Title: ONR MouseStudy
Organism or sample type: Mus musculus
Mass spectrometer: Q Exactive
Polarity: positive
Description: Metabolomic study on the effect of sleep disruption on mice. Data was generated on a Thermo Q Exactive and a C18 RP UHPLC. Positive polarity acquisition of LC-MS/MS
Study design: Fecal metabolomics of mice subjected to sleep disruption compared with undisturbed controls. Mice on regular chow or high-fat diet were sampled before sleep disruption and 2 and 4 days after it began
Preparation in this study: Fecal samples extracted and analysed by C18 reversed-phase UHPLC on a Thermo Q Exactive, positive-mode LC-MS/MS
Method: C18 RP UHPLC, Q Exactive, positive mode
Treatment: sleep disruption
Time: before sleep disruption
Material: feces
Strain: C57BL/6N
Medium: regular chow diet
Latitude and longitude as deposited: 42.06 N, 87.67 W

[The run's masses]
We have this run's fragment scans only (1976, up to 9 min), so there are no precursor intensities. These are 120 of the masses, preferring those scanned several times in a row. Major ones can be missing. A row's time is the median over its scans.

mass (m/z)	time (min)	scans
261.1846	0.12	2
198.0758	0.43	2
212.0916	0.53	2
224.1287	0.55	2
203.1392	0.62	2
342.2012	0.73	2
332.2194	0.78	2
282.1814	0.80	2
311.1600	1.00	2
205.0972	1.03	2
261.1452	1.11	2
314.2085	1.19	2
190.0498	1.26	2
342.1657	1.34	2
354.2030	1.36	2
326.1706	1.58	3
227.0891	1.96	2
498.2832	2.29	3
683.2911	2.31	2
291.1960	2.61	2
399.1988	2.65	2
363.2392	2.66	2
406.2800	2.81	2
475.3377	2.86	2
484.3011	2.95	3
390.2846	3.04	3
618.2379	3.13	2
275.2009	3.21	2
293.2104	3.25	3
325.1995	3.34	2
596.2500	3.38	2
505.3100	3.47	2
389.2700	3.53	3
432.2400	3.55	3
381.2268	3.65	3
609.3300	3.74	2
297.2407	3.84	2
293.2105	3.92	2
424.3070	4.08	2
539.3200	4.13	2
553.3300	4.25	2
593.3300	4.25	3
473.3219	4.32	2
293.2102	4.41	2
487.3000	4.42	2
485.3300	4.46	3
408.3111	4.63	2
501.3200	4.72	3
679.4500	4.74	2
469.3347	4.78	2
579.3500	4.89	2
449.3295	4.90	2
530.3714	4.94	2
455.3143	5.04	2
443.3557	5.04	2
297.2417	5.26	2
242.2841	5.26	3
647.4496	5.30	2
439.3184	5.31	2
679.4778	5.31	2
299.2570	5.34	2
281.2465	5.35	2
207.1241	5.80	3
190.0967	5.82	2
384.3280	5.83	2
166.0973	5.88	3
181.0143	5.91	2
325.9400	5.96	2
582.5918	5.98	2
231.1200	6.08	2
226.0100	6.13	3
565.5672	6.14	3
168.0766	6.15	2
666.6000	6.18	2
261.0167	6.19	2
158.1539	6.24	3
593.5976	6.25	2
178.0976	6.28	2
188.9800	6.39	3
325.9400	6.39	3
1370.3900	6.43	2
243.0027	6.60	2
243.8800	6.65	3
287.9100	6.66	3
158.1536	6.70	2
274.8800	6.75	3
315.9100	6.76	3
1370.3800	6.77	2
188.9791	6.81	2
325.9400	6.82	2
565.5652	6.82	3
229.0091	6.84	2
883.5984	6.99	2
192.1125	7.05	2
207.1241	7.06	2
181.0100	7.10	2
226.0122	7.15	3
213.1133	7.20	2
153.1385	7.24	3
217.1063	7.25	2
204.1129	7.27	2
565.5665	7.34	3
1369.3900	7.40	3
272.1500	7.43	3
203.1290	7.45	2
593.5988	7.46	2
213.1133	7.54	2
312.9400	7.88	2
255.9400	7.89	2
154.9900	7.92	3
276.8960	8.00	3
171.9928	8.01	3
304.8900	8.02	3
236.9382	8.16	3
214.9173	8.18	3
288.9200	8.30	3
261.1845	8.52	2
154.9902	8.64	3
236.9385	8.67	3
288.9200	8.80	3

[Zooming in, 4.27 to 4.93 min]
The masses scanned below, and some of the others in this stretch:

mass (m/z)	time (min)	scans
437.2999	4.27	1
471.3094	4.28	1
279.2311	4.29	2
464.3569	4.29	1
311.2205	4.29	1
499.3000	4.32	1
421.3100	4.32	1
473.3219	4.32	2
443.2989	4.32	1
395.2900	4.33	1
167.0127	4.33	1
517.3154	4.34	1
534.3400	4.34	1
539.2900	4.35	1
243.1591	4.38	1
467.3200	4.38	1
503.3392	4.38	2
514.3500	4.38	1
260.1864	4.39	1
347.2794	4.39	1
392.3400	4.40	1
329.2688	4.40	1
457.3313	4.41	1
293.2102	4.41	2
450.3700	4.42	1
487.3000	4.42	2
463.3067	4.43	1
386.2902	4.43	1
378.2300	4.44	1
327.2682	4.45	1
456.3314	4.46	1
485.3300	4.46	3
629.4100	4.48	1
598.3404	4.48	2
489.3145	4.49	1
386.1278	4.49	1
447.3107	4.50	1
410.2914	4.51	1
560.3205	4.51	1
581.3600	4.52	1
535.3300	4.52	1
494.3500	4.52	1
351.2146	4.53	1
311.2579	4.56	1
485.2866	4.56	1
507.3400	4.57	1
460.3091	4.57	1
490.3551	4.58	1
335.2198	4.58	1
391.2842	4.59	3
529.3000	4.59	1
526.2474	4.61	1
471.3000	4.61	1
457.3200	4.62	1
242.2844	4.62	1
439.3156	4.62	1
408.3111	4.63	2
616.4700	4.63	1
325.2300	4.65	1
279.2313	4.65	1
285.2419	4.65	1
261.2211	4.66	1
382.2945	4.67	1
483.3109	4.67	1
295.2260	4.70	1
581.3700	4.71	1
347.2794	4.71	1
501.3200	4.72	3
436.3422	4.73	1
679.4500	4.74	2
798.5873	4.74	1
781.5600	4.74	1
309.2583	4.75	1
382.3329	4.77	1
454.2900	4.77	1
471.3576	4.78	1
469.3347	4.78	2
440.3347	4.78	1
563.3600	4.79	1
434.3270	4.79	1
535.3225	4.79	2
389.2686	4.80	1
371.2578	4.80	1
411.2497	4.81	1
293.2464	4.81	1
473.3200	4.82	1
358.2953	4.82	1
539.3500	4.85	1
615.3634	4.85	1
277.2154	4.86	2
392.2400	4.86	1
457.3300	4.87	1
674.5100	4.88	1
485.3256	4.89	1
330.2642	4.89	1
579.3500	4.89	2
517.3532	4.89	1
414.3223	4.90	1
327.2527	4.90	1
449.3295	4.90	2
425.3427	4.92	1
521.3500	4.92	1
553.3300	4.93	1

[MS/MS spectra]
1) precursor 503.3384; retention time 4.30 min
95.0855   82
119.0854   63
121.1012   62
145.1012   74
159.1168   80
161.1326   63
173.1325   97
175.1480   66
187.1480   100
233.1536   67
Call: Formula C30H46O6, ion [M+H]+. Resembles ilexgeninA (CC1CCC2(C(=O)O)CCC3(C)C(=CCC4C5(C)CCC(O)C(C)(C(=O)O)C5CCC43C)C2C1(C)O) but not peak for peak; possibly an isomer.
Peak formulas, by exact mass: 95.0855 C7H11+ | 119.0854 C9H11+ | 145.1012 C11H13+ | 159.1168 C12H15+ | 161.1326 C12H17+ | 173.1325 C13H17+ | 175.1480 C13H19+ | 187.1480 C14H19+

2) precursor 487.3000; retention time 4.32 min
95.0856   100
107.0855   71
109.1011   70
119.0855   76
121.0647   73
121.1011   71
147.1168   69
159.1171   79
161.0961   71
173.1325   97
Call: Candidate ion formulas, none certain: C24H43N2O8+, score 0.49; C36H39O+, score 0.37; C28H43N2O3S+, score 0.09. Low-mass fragments fit 173.1325 C13H17+, 159.1171 C12H15+, 147.1168 C11H15+, 119.0855 C9H11+, 109.1011 C8H13+, 107.0855 C8H11+, 95.0856 C7H11+.

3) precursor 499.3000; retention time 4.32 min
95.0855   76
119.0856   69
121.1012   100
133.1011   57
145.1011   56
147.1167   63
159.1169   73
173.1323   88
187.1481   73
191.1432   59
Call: Composition C30H43O6+; not identified further. Confidence 1.00.
Peak formulas, by exact mass: 95.0855 C7H11+ | 119.0856 C9H11+ | 145.1011 C11H13+ | 147.1167 C11H15+ | 159.1169 C12H15+ | 173.1323 C13H17+ | 187.1481 C14H19+ | 191.1432 C13H19O+

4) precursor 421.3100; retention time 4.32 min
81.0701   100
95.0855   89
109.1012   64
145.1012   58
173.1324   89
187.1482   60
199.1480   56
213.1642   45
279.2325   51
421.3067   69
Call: Ion formula probably C29H41O2+. Confidence 0.56.
Peak formulas, by exact mass: 81.0701 C6H9+ | 95.0855 C7H11+ | 109.1012 C8H13+ | 145.1012 C11H13+ | 173.1324 C13H17+ | 187.1482 C14H19+ | 199.1480 C15H19+ | 213.1642 C16H21+ | 279.2325 C18H31O2+ (C11H10 lost) | 421.3067 C29H41O2+ (precursor)

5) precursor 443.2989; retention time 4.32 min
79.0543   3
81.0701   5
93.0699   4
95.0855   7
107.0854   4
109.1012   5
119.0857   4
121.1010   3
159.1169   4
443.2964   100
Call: Candidate ion formulas, none certain: C24H43O7+, score 0.50. Low-mass fragments fit 159.1169 C12H15+, 119.0857 C9H11+, 109.1012 C8H13+, 107.0854 C8H11+, 95.0855 C7H11+, 93.0699 C7H9+, 81.0701 C6H9+, 79.0543 C6H7+.

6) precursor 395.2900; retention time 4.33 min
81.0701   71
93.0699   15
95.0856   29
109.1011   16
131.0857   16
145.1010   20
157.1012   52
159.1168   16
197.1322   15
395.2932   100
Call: Level 4: C22H38N2O4 | [M+H]+.
Peak formulas, by exact mass: 81.0701 C6H9+ | 93.0699 C7H9+ | 95.0856 C7H11+ | 109.1011 C8H13+ | 131.0857 C10H11+ | 145.1010 C11H13+ | 157.1012 C12H13+ | 159.1168 C12H15+ | 197.1322 C15H17+ | 395.2932 C22H39N2O4+ (precursor)

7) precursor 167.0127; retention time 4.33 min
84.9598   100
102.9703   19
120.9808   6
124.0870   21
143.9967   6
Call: Likely calcium adduct ion: CaC5H7N2O2+. Confidence 0.89.

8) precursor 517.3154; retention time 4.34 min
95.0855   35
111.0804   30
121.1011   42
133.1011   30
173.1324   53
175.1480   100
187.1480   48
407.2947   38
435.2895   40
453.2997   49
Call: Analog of ilexgeninA (CC1CCC2(C(=O)O)CCC3(C)C(=CCC4C5(C)CCC(O)C(C)(C(=O)O)C5CCC43C)C2C1(C)O); mass difference +13.9793, +O -H2. Ion C30H45O7+, neutral C30H44O7. Most simply CH2 oxidized to a carbonyl, position undetermined. Treat the relationship as a lead only.
Peak formulas, by exact mass: 95.0855 C7H11+ | 173.1324 C13H17+ | 175.1480 C13H19+ | 187.1480 C14H19+ | 407.2947 C28H39O2+ (C2H6O5 lost) | 435.2895 C29H39O3+ | 453.2997 C29H41O4+ (CH2O2 + H2O lost)

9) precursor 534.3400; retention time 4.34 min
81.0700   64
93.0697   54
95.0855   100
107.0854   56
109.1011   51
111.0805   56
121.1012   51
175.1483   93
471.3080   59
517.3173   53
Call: C30H48NO7+; most likely C30H44O7 as [M+NH4]+. No structure assigned. Confidence 0.74.
Structure candidates for C30H44O7 [M+NH4]+, most likely first: C=C(C)C1CCC2(C(=O)O)CCC3(C(=O)O)C(CCC4C5(C)C(C(=O)O)C(O)C(C)(C)C5CCC43C)C12 (5%) | CC1(C(=O)O)CCC2(C)CCC3(C)C(=CC(=O)C4C(C)(CC(=O)O)C(C(C)(C)C(=O)O)CCC43C)C2C1 (5%) | none of these (90%)
Peak formulas, by exact mass: 81.0700 C6H9+ | 93.0697 C7H9+ | 95.0855 C7H11+ | 107.0854 C8H11+ | 109.1011 C8H13+ | 111.0805 C7H11O+ | 175.1483 C13H19+ | 471.3080 C29H43O5+ (CH5NO2 lost) | 517.3173 C30H45O7+ (NH3 lost)

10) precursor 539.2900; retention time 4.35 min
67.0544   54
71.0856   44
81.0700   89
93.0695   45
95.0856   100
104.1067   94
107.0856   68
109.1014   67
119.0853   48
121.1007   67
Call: Low-mass fragments fit 119.0853 C9H11+, 109.1014 C8H13+, 107.0856 C8H11+, 104.1067 C5H14NO+, 95.0856 C7H11+, 93.0695 C7H9+, 81.0700 C6H9+, 71.0856 C5H11+, 67.0544 C5H7+. Often a marker: 104.1067 (choline); isomers are possible.

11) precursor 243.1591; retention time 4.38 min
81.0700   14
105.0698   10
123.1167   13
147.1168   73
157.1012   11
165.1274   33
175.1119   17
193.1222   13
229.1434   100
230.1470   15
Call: A weak lead: FA 12:2;O2 methyl ester, C13H22O4, [M+H]+. Confidence 0.54.
Peak formulas, by exact mass: 81.0700 C6H9+ (C7H14O4 lost) | 105.0698 C8H9+ | 123.1167 C9H15+ (C4H8O4 lost) | 147.1168 C11H15+ | 157.1012 C12H13+ | 165.1274 C11H17O+ (C2H6O3 lost) | 175.1119 C12H15O+ | 193.1222 C12H17O2+ | 229.1434 C12H21O4+ (CH2 lost)

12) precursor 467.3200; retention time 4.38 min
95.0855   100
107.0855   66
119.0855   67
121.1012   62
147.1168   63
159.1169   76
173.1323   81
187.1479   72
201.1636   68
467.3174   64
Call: Comes out with scan 1, and the two masses fit one molecule, C30H46O6, as [M+H]+ there and [M+H-2H2O]+ here. That would make the ion C30H43O4+.
Peak formulas, by exact mass: 95.0855 C7H11+ | 107.0855 C8H11+ | 119.0855 C9H11+ | 147.1168 C11H15+ | 159.1169 C12H15+ | 173.1323 C13H17+ | 187.1479 C14H19+ | 201.1636 C15H21+ | 467.3174 C30H43O4+ (precursor)

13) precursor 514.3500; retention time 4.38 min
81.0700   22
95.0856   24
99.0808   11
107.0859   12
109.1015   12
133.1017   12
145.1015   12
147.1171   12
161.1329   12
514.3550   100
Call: Ion formula probably C31H48NO5+. A better scan would help confirm this. Confidence 0.81.
Peak formulas, by exact mass: 81.0700 C6H9+ | 95.0856 C7H11+ | 99.0808 C6H11O+ | 107.0859 C8H11+ | 109.1015 C8H13+ | 145.1015 C11H13+ | 147.1171 C11H15+ | 161.1329 C12H17+ | 514.3550 C31H48NO5+ (precursor)

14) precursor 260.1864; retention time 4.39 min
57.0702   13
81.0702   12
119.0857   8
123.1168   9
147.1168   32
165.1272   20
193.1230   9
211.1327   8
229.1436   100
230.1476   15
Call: Appears at about the same time as scan 11, and the two masses fit one molecule, C13H22O4, as [M+H]+ there and [M+NH4]+ here. The ion is then C13H26NO4+.
Peak formulas, by exact mass: 57.0702 C4H9+ | 81.0702 C6H9+ (C7H17NO4 lost) | 119.0857 C9H11+ | 123.1168 C9H15+ (C4H11NO4 lost) | 147.1168 C11H15+ | 165.1272 C11H17O+ | 193.1230 C12H17O2+ | 211.1327 C12H19O3+ | 229.1436 C12H21O4+ (CH5N lost)

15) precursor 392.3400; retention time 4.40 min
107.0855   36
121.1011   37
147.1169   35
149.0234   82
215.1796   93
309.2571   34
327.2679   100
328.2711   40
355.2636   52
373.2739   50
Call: Low-mass fragments fit 147.1169 C11H15+, 107.0855 C8H11+.

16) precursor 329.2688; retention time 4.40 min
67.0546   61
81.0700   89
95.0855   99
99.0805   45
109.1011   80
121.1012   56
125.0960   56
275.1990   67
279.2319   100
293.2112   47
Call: C19H37O4+; most likely C19H36O4 as [M+H]+. No structure assigned. Confidence 0.83.
Peak formulas, by exact mass: 67.0546 C5H7+ | 81.0700 C6H9+ | 95.0855 C7H11+ | 99.0805 C6H11O+ | 109.1011 C8H13+ | 125.0960 C8H13O+ | 279.2319 C18H31O2+

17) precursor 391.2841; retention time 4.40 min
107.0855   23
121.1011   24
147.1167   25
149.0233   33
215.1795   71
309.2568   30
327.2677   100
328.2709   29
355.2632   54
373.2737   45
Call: C24H38O4, seen as [M+H]+. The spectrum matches 12-Ketolithocholic acid, CC(CCC(=O)O)C1CCC2C3CCC4CC(O)CCC4(C)C3CC(=O)C12C (MSI level 2). No standard was run, so an isomer is possible.
Peak formulas, by exact mass: 107.0855 C8H11+ | 147.1167 C11H15+ | 215.1795 C16H23+ (C8H16O4 lost) | 309.2568 C23H33+ | 327.2677 C23H35O+ (CH2O2 + H2O lost) | 355.2632 C24H35O2+ (2 H2O lost) | 373.2737 C24H37O3+ (H2O lost)

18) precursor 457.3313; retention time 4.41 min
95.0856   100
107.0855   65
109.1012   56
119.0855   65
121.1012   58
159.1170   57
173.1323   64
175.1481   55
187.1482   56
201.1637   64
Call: Level 3: related to the [M+H-H2O]+ ion of Asiatic Acid, CC1CCC2(C(=O)O)CCC3(C)C(=CCC4C5(C)CC(O)C(O)C(C)(CO)C5CCC43C)C2C1C, with -CH2 (-14.0157 Da). That gives C29H45O4+. The scaffold is a hypothesis.
Peak formulas, by exact mass: 95.0856 C7H11+ | 107.0855 C8H11+ | 109.1012 C8H13+ | 119.0855 C9H11+ | 159.1170 C12H15+ | 173.1323 C13H17+ | 175.1481 C13H19+ | 187.1482 C14H19+ | 201.1637 C15H21+

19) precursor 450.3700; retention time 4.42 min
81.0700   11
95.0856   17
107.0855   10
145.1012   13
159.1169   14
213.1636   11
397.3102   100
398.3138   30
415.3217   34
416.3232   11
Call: Candidate ion formulas, none certain: C26H48N3O3+, score 0.15. Low-mass fragments fit 159.1169 C12H15+, 145.1012 C11H13+, 107.0855 C8H11+, 95.0856 C7H11+, 81.0700 C6H9+.

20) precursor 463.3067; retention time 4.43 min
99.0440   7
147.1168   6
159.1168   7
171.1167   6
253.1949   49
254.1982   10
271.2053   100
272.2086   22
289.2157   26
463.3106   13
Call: C27H43O6+; most likely C27H42O6 as [M+H]+. No structure assigned. Confidence 0.97.
Peak formulas, by exact mass: 99.0440 C5H7O2+ | 147.1168 C11H15+ | 159.1168 C12H15+ | 171.1167 C13H15+ | 253.1949 C19H25+ | 271.2053 C19H27O+ (C8H16O5 lost) | 289.2157 C19H29O2+ (C8H14O4 lost) | 463.3106 C27H43O6+ (precursor)

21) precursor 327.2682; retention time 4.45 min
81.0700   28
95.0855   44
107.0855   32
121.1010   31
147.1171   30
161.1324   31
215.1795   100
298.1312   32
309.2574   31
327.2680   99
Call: Composition C23H35O+; not identified further. Confidence 0.99.
Peak formulas, by exact mass: 81.0700 C6H9+ | 95.0855 C7H11+ | 107.0855 C8H11+ | 147.1171 C11H15+ (C12H20O lost) | 161.1324 C12H17+ (C11H18O lost) | 215.1795 C16H23+ (C7H12O lost) | 309.2574 C23H33+ (H2O lost) | 327.2680 C23H35O+ (precursor)

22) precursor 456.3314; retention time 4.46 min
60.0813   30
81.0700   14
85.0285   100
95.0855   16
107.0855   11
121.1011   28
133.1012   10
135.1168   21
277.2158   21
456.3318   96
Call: Level 3: CAR 18:2;O2 | C25H45NO6 | [M+H]+.
Peak formulas, by exact mass: 60.0813 C3H10N+ | 81.0700 C6H9+ | 85.0285 C4H5O2+ | 95.0855 C7H11+ | 107.0855 C8H11+ | 135.1168 C10H15+ | 277.2158 C18H29O2+ (C7H17NO4 lost) | 456.3318 C25H46NO6+ (precursor)

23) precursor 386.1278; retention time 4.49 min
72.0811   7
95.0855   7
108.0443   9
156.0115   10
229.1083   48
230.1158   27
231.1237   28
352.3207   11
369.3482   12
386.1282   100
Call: C18H20N5O3S+; most likely C18H19N5O3S as [M+H]+. No structure assigned. Confidence 0.93.
Peak formulas, by exact mass: 72.0811 C4H10N+ | 95.0855 C7H11+ | 108.0443 C6H6NO+ | 156.0115 C6H6NO2S+ | 229.1083 C12H13N4O+ (C6H7NO2S lost) | 230.1158 C12H14N4O+• | 231.1237 C12H15N4O+ (C6H5NO2S lost) | 386.1282 C18H20N5O3S+ (precursor)

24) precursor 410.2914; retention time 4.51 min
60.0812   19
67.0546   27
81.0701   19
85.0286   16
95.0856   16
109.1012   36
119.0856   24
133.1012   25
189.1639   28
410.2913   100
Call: CAR 16:3;O, C23H39NO5, [M+H]+; acylcarnitine by its class-specific fragments. Only the carbons, unsaturation and extra oxygens of the chain are known.
Peak formulas, by exact mass: 60.0812 C3H10N+ | 67.0546 C5H7+ | 81.0701 C6H9+ | 85.0286 C4H5O2+ | 95.0856 C7H11+ | 109.1012 C8H13+ | 119.0856 C9H11+ | 189.1639 C14H21+ | 410.2913 C23H40NO5+ (precursor)

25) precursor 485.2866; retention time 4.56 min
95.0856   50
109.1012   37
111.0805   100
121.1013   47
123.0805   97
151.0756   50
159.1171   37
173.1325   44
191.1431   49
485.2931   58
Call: Composition C29H41O6+; not identified further. Confidence 0.92.
Peak formulas, by exact mass: 95.0856 C7H11+ | 109.1012 C8H13+ | 111.0805 C7H11O+ | 123.0805 C8H11O+ | 151.0756 C9H11O2+ | 159.1171 C12H15+ | 173.1325 C13H17+ | 191.1431 C13H19O+ | 485.2931 C29H41O6+ (precursor)

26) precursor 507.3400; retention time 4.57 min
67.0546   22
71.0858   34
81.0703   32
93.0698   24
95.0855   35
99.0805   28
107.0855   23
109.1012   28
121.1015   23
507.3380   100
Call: Low-mass fragments fit 109.1012 C8H13+, 107.0855 C8H11+, 95.0855 C7H11+, 93.0698 C7H9+, 81.0703 C6H9+, 71.0858 C5H11+, 67.0546 C5H7+.

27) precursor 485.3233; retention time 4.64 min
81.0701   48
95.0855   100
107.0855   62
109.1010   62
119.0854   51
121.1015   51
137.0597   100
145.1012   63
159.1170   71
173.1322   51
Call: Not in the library, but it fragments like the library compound (COC(=O)C1(C)CCC2(C)CCC3(C)C(=C2C1)CC(=O)C1C2(C)CCC(=O)C(C)(C)C2CCC13C) offset by +1.9793 = +O -CH2. Formula C30H44O5, [M+H]+. The scaffold is a hypothesis.
Peak formulas, by exact mass: 81.0701 C6H9+ | 95.0855 C7H11+ | 107.0855 C8H11+ | 109.1010 C8H13+ | 119.0854 C9H11+ | 137.0597 C8H9O2+ | 145.1012 C11H13+ | 159.1170 C12H15+ | 173.1322 C13H17+

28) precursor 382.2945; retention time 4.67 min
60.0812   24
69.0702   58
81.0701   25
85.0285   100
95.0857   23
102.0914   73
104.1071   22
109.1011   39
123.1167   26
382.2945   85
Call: Composition C22H40NO4+; not identified further. Confidence 0.97.
Peak formulas, by exact mass: 60.0812 C3H10N+ | 69.0702 C5H9+ | 81.0701 C6H9+ | 85.0285 C4H5O2+ | 95.0857 C7H11+ | 102.0914 C5H12NO+ | 104.1071 C5H14NO+ | 109.1011 C8H13+ | 123.1167 C9H15+ | 382.2945 C22H40NO4+ (precursor)

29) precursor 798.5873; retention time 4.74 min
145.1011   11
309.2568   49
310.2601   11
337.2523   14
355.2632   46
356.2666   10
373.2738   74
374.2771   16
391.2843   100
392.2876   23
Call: [2M+NH4]+ of C24H38O4; probably 12-Ketolithocholic acid, CC(CCC(=O)O)C1CCC2C3CCC4CC(O)CCC4(C)C3CC(=O)C12C or a near isomer. This ion alone may not settle the call. Confidence 0.78.
Peak formulas, by exact mass: 145.1011 C11H13+ | 309.2568 C23H33+ | 337.2523 C24H33O+ | 355.2632 C24H35O2+ | 373.2738 C24H37O3+ | 391.2843 C24H39O4+

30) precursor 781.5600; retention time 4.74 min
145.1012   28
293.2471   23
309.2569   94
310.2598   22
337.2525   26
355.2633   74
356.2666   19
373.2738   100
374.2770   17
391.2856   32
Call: Comes out with scan 29, and the two masses fit one molecule, C24H38O4, as [2M+NH4]+ there and [2M+H]+ here. The ion is then C48H77O8+.
Peak formulas, by exact mass: 145.1012 C11H13+ | 293.2471 C19H33O2+ | 309.2569 C23H33+ | 337.2525 C24H33O+ | 355.2633 C24H35O2+ | 373.2738 C24H37O3+ | 391.2856 C24H39O4+

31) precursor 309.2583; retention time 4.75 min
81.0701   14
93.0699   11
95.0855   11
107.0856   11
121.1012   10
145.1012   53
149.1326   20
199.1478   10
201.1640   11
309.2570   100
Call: Ion formula probably C23H33+. Confidence 0.78.
Peak formulas, by exact mass: 81.0701 C6H9+ | 93.0699 C7H9+ | 95.0855 C7H11+ | 107.0856 C8H11+ | 145.1012 C11H13+ (C12H20 lost) | 149.1326 C11H17+ (C12H16 lost) | 199.1478 C15H19+ (C8H14 lost) | 201.1640 C15H21+ (C8H12 lost) | 309.2570 C23H33+ (precursor)

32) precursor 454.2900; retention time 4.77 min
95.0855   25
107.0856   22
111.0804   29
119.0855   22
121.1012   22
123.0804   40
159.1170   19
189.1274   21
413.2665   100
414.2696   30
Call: Candidate ion formulas, none certain: C23H40N3O6+, score 0.12. Low-mass fragments fit 159.1170 C12H15+, 119.0855 C9H11+, 107.0856 C8H11+, 95.0855 C7H11+.

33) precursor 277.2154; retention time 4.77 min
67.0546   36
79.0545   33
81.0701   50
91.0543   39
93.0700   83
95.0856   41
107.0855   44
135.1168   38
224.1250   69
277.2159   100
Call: Composition C18H29O2+; not identified further. Confidence 0.97.
Peak formulas, by exact mass: 67.0546 C5H7+ | 79.0545 C6H7+ (C12H22O2 lost) | 81.0701 C6H9+ (C12H20O2 lost) | 91.0543 C7H7+ (C11H22O2 lost) | 93.0700 C7H9+ (C11H20O2 lost) | 95.0856 C7H11+ (C11H18O2 lost) | 107.0855 C8H11+ (C10H18O2 lost) | 135.1168 C10H15+ (C8H14O2 lost) | 277.2159 C18H29O2+ (precursor)

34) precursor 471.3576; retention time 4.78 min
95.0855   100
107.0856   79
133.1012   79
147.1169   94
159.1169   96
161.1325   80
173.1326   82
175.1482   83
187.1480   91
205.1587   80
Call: Candidate ion formulas, none certain: C29H47N2O3+, score 0.68. If C29H47N2O3+: fragment formulas: 205.1587 C14H21O+, 187.1480 C14H19+, 175.1482 C13H19+, 173.1326 C13H17+, 161.1325 C12H17+, 159.1169 C12H15+, 147.1169 C11H15+, 107.0856 C8H11+, 95.0855 C7H11+.

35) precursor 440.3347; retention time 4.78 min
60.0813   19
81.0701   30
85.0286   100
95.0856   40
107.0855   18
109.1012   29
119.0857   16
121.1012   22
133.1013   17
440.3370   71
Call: Level 3: CAR 18:2;O | C25H45NO5 | [M+H]+. The places of the oxygens and of any double bond are not determined.
Peak formulas, by exact mass: 60.0813 C3H10N+ | 81.0701 C6H9+ | 85.0286 C4H5O2+ | 95.0856 C7H11+ | 107.0855 C8H11+ | 109.1012 C8H13+ | 119.0857 C9H11+ | 440.3370 C25H46NO5+ (precursor)

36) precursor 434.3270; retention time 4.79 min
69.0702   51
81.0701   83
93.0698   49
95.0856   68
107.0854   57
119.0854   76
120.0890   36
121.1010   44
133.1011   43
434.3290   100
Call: Composition C26H44NO4+; not identified further. A better scan would help confirm this. Confidence 0.93.
Peak formulas, by exact mass: 69.0702 C5H9+ | 81.0701 C6H9+ | 93.0698 C7H9+ | 95.0856 C7H11+ | 107.0854 C8H11+ | 119.0854 C9H11+ | 434.3290 C26H44NO4+ (precursor)

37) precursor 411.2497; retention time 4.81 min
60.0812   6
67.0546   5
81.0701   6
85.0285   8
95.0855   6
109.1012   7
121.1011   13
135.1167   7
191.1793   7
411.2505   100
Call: C24H36NaO4+; most likely C24H36O4 as [M+Na]+. No structure assigned. Confidence 0.82. Likely class: Steroids and steroid derivatives. This ion alone may not settle the call.
Peak formulas, by exact mass: 67.0546 C5H7+ | 81.0701 C6H9+ | 85.0285 C4H5O2+ | 95.0855 C7H11+ | 109.1012 C8H13+ | 135.1167 C10H15+ | 191.1793 C14H23+ | 411.2505 C24H36NaO4+ (precursor)

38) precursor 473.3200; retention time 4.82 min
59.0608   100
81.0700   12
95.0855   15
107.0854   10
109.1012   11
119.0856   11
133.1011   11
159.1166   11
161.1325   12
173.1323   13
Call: Low-mass fragments fit 173.1323 C13H17+, 161.1325 C12H17+, 159.1166 C12H15+, 119.0856 C9H11+, 109.1012 C8H13+, 107.0854 C8H11+, 95.0855 C7H11+, 81.0700 C6H9+, 59.0608 C2H7N2+.

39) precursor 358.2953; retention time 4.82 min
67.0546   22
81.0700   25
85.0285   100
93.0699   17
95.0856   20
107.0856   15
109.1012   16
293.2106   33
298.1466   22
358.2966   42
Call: Composition C20H40NO4+; not identified further. A better scan would help confirm this. Confidence 0.92.
Peak formulas, by exact mass: 67.0546 C5H7+ | 81.0700 C6H9+ | 85.0285 C4H5O2+ | 93.0699 C7H9+ | 95.0856 C7H11+ | 107.0856 C8H11+ | 109.1012 C8H13+ | 358.2966 C20H40NO4+ (precursor)

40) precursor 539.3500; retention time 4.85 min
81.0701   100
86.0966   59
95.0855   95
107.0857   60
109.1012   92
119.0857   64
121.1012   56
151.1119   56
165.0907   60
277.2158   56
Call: Low-mass fragments fit 119.0857 C9H11+, 109.1012 C8H13+, 107.0857 C8H11+, 95.0855 C7H11+, 86.0966 C5H12N+, 81.0701 C6H9+. Often a marker: 86.0966 (leucine or isoleucine immonium); isomers are possible.

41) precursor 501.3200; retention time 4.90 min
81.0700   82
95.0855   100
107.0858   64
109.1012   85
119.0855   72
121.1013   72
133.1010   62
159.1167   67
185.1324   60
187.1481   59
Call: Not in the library, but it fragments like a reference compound (CC1(C(=O)O)CCC2(C)CCC3(C)C(=C2C1)CC(=O)C1C2(C)CCC(=O)C(C)(C)C2CCC13C) offset by +31.9898 = +O2. Formula C30H44O6, [M+H]+. The scaffold is a hypothesis.
Peak formulas, by exact mass: 81.0700 C6H9+ | 95.0855 C7H11+ | 107.0858 C8H11+ | 109.1012 C8H13+ | 119.0855 C9H11+ | 159.1167 C12H15+ | 187.1481 C14H19+

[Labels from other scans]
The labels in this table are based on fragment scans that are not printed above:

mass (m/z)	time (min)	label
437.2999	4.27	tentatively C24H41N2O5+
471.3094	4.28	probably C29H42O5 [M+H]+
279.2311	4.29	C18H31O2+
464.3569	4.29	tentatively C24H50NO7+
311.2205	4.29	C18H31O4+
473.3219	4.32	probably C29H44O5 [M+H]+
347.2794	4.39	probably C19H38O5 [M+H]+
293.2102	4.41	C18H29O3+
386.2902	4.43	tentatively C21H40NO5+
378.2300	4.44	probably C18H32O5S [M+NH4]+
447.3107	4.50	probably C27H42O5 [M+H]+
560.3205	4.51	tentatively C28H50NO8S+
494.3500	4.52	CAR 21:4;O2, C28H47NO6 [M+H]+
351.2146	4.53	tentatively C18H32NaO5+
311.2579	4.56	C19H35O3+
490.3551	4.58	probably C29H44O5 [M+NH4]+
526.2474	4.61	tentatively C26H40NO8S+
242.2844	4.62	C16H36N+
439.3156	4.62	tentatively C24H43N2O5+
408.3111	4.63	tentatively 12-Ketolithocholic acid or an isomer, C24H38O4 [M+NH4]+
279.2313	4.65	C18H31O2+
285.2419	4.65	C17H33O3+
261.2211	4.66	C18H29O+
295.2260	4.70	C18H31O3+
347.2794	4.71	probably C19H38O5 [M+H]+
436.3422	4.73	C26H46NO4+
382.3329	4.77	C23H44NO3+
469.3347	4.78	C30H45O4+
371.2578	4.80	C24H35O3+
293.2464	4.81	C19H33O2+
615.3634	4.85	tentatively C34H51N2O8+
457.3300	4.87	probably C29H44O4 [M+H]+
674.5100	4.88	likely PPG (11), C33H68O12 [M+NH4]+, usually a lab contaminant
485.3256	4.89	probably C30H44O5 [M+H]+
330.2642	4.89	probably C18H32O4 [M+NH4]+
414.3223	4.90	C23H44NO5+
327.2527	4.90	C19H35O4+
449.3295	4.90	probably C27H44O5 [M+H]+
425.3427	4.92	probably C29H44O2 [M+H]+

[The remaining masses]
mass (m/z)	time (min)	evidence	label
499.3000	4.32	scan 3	C30H43O6+
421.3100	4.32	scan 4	tentatively C29H41O2+
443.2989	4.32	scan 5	not assigned
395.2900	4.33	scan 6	probably C22H38N2O4 [M+H]+
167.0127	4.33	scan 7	probably a calcium adduct ion
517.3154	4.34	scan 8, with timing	probably [M+H]+ of the molecule that gives 534.3400 (C30H44O7)
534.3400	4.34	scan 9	probably C30H44O7 [M+NH4]+
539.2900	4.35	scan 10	not assigned
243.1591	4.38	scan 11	tentatively FA 12:2;O2 methyl ester, C13H22O4 [M+H]+
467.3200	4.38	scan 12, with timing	probably [M+H-2H2O]+ of the molecule that gives 503.3392 (tentatively ilexgeninA or an isomer)
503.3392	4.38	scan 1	tentatively ilexgeninA or an isomer, C30H46O6 [M+H]+
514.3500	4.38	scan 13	tentatively C31H48NO5+
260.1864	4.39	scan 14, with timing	probably [M+NH4]+ of the molecule that gives 243.1591 (tentatively FA 12:2;O2 methyl ester)
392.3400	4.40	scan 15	not assigned
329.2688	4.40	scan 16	probably C19H36O4 [M+H]+
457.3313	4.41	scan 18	C29H45O4+
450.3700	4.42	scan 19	not assigned
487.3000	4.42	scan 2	not assigned
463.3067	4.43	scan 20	probably C27H42O6 [M+H]+
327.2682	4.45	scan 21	C23H35O+
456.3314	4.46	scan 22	CAR 18:2;O2, C25H45NO6 [M+H]+
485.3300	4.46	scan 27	probably C30H44O5 [M+H]+
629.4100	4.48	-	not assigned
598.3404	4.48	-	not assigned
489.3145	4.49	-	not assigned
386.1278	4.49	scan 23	probably C18H19N5O3S [M+H]+
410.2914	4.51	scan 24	CAR 16:3;O, C23H39NO5 [M+H]+
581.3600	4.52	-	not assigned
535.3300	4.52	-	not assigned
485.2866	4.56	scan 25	C29H41O6+
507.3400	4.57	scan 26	not assigned
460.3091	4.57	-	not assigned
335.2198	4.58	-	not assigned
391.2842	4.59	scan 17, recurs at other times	putatively 12-Ketolithocholic acid, C24H38O4 [M+H]+ (perhaps background, or a peak's tail)
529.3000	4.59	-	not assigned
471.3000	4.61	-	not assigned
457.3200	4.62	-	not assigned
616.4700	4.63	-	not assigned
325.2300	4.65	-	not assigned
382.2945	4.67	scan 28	C22H40NO4+
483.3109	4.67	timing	probably [M+H-H2O]+ of the molecule that gives 501.3200 (C30H44O6)
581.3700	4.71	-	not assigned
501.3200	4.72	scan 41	probably C30H44O6 [M+H]+
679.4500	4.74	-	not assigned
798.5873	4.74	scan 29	likely 12-Ketolithocholic acid or an isomer, C24H38O4 [2M+NH4]+
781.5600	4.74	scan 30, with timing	probably [2M+H]+ of the molecule that gives 798.5873 (likely 12-Ketolithocholic acid or an isomer)
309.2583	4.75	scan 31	tentatively C23H33+
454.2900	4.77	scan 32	not assigned
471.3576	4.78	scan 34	not assigned
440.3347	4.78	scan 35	CAR 18:2;O, C25H45NO5 [M+H]+
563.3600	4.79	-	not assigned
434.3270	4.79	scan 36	probably C26H44NO4+
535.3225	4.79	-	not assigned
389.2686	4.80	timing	probably [M+H]+ of the molecule that gives 411.2497 (C24H36O4)
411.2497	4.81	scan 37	probably C24H36O4 [M+Na]+
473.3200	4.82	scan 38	not assigned
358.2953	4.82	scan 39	probably C20H40NO4+
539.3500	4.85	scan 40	not assigned
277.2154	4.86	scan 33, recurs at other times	C18H29O2+ (perhaps background, or a peak's tail)
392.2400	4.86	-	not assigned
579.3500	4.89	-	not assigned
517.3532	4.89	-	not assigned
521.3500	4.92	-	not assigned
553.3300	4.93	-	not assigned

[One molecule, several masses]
- At 4.34 min, 2 masses probably come from one molecule, C30H44O7: 534.3400 [M+NH4]+ and 517.3154 [M+H]+.
- At 4.38 min, 2 masses probably come from one molecule, tentatively FA 12:2;O2 methyl ester (C13H22O4): 243.1591 [M+H]+ and 260.1864 [M+NH4]+.
- At 4.38 min, 2 masses probably come from one molecule, tentatively ilexgeninA or an isomer (C30H46O6): 503.3392 [M+H]+ and 467.3200 [M+H-2H2O]+.
- At 4.72 min, 2 masses probably come from one molecule, C30H44O6: 501.3200 [M+H]+ and 483.3109 [M+H-H2O]+.
- At 4.74 min, 2 masses probably come from one molecule, likely 12-Ketolithocholic acid or an isomer (C24H38O4): 798.5873 [2M+NH4]+ and 781.5600 [2M+H]+.
- At 4.81 min, 2 masses probably come from one molecule, C24H36O4: 411.2497 [M+Na]+ and 389.2686 [M+H]+.